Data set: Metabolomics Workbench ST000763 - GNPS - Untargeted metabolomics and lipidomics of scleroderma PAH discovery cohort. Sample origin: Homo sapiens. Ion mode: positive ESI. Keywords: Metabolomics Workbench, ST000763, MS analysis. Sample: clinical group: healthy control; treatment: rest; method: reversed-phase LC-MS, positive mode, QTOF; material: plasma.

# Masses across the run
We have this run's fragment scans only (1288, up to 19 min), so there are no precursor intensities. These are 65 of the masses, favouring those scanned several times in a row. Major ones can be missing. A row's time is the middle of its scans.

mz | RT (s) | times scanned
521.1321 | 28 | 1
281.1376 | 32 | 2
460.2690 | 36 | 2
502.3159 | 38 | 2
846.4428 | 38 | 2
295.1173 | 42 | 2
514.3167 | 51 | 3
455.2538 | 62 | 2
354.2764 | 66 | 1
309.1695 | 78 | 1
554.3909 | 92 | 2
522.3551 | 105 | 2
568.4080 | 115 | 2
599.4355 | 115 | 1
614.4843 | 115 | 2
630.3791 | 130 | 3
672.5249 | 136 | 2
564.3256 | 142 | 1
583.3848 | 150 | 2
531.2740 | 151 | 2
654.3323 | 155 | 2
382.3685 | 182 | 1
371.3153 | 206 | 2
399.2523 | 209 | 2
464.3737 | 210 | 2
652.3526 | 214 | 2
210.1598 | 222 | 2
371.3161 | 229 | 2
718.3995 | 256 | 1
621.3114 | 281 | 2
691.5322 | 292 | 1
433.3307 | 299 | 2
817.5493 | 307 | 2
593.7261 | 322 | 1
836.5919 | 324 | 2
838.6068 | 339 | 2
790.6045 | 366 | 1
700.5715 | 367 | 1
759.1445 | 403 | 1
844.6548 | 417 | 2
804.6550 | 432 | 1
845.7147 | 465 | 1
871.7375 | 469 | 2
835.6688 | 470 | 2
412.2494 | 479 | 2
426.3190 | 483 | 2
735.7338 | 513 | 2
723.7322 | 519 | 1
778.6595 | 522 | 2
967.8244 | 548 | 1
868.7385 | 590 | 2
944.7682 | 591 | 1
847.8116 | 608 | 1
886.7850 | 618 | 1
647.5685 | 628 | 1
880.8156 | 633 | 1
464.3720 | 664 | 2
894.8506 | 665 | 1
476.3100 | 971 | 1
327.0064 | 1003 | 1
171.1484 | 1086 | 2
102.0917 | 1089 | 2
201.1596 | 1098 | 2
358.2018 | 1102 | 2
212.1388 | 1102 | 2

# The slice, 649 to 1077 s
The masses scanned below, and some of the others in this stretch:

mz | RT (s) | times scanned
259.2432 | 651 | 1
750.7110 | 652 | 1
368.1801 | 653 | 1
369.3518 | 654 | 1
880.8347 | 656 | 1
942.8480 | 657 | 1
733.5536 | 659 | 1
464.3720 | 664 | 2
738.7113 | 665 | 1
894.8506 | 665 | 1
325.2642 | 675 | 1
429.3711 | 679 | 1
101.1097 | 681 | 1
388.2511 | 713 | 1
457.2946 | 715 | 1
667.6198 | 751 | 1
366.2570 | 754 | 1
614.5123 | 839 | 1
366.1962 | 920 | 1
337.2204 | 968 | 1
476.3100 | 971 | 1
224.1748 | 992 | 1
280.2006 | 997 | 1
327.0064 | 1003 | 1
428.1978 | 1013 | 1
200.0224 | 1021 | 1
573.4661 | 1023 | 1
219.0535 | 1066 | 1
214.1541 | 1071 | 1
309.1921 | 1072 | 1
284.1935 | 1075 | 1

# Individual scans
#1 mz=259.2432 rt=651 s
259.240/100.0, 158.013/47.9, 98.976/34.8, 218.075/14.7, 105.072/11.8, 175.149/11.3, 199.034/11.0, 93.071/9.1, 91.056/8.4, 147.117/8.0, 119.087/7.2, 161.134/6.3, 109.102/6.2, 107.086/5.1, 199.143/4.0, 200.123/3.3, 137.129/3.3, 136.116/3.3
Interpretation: Fragments with one fitting formula: 147.117 C11H15+, 119.087 C9H11+, 109.102 C8H13+, 107.086 C8H11+, 93.071 C7H9+. No formula scored well. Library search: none.

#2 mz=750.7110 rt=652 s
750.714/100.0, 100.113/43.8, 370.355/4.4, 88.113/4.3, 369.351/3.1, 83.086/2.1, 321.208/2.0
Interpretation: Ion formula probably C51H92NO2+. This scan alone may not settle the call.
Fragment ions:
- 83.086: C6H11+
- 369.351: C27H45+
- 750.714: precursor

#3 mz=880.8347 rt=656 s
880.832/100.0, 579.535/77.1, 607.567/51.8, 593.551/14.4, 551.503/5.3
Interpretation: Likely formula C55H106O6 ([M+NH4]+, ion C55H110NO6+). Class: Glycerolipids.
Fragment ions:
- 551.503: C35H67O4+
- 579.535: C37H71O4+
- 593.551: C38H73O4+
- 607.567: C39H75O4+
- 880.832: precursor

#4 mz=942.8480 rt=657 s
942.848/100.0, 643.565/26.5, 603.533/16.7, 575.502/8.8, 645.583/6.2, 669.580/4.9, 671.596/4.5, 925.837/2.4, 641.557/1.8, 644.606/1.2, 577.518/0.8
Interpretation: triacylglycerol; TG 57:4; C60H108O6; [M+NH4]+.
Fragment ions:
- 575.502: C37H67O4+
- 603.533: C39H71O4+
- 643.565: C42H75O4+
- 645.583: C42H77O4+
- 669.580: C44H77O4+
- 671.596: C44H79O4+
- 942.848: precursor

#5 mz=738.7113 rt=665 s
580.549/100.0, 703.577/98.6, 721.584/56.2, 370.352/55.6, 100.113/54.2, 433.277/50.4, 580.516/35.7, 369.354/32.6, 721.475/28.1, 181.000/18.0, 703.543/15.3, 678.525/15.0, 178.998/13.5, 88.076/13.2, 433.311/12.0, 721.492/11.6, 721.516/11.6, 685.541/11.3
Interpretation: Ion formula probably C50H92NO2+.

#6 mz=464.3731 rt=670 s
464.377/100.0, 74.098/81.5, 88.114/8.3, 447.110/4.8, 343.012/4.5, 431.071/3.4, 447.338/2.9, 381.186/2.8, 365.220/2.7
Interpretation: The ion is C28H50NO4+. This scan alone may not settle the call.

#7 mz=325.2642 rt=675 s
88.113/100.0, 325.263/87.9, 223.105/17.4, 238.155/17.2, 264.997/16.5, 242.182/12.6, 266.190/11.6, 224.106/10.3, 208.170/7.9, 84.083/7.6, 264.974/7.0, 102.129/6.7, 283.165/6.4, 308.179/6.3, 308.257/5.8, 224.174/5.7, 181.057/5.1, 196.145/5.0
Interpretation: Losses from the precursor: C3H9N to 266.190. Fragments with one fitting formula: 102.129 C6H16N+, 88.113 C5H14N+. No formula scored well. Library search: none.

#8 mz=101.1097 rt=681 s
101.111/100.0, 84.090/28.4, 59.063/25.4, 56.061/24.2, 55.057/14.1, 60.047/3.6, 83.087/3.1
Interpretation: Losses from the precursor: C3H6 to 59.063. No formula scored well. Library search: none.

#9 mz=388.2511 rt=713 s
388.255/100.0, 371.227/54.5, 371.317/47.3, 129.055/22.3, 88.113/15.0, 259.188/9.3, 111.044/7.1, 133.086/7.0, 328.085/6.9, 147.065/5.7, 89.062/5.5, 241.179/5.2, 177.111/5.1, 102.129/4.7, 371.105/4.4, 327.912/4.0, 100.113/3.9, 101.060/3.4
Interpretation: Fragments with one fitting formula: 102.129 C6H16N+, 88.113 C5H14N+. No formula scored well. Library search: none.

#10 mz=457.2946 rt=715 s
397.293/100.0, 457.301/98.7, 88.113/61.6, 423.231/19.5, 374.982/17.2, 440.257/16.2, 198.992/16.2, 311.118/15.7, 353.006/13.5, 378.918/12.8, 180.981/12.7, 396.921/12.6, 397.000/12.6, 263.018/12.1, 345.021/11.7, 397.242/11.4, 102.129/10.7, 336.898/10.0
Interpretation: Fragments with one fitting formula: 102.129 C6H16N+, 88.113 C5H14N+. No formula scored well. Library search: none.

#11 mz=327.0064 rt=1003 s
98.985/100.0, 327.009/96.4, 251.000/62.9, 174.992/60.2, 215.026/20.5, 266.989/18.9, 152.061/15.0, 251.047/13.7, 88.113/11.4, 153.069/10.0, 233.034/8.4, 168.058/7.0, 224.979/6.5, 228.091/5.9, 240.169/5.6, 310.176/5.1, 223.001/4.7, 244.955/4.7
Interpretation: Likely formula C9H18Cl3O4P ([M+H]+, ion C9H19Cl3O4P+).

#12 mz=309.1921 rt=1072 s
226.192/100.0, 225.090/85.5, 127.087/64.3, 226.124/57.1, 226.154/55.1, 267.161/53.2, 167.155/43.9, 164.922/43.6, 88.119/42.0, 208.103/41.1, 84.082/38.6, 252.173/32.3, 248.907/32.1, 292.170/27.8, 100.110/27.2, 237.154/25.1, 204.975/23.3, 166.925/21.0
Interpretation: Ranked ion formulas (unconfirmed): C15H25N4O3+, score 0.63. If right, neutral C15H24N4O3, [M+H]+. Assuming C15H25N4O3+: assigned ions: 226.192 C12H24N3O+, 167.155 C10H19N2+, 127.087 C6H11N2O+, 84.082 C5H10N+. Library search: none.

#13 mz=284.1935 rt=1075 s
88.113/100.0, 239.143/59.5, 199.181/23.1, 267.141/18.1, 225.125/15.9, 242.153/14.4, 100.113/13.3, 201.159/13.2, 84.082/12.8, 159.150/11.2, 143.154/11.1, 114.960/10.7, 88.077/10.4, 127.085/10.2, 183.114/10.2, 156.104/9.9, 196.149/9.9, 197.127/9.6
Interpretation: Fragments with one fitting formula: 143.154 C8H19N2+, 100.113 C6H14N+, 88.113 C5H14N+. No formula scored well. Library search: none.

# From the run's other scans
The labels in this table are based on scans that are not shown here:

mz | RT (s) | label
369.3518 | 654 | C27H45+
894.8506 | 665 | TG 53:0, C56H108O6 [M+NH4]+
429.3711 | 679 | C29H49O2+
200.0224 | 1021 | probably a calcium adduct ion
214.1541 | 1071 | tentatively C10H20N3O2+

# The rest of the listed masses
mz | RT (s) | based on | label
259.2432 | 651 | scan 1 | no label
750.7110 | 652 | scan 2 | tentatively C51H92NO2+
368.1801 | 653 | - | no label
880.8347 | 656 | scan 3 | probably C55H106O6 [M+NH4]+
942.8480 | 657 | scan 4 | TG 57:4, C60H108O6 [M+NH4]+
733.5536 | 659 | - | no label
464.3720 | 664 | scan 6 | probably C28H50NO4+
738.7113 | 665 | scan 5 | tentatively C50H92NO2+
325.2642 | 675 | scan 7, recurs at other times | no label (perhaps background, or a peak's tail)
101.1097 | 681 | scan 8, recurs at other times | no label (perhaps background, or a peak's tail)
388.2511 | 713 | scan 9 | no label
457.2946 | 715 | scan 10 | no label
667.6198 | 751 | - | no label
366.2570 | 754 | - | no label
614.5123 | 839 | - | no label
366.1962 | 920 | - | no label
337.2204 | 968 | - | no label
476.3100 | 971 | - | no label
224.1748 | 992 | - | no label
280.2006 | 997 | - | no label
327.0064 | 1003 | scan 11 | probably C9H18Cl3O4P [M+H]+
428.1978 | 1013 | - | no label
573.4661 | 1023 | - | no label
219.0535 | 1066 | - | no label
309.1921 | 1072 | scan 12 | no label
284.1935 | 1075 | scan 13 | no label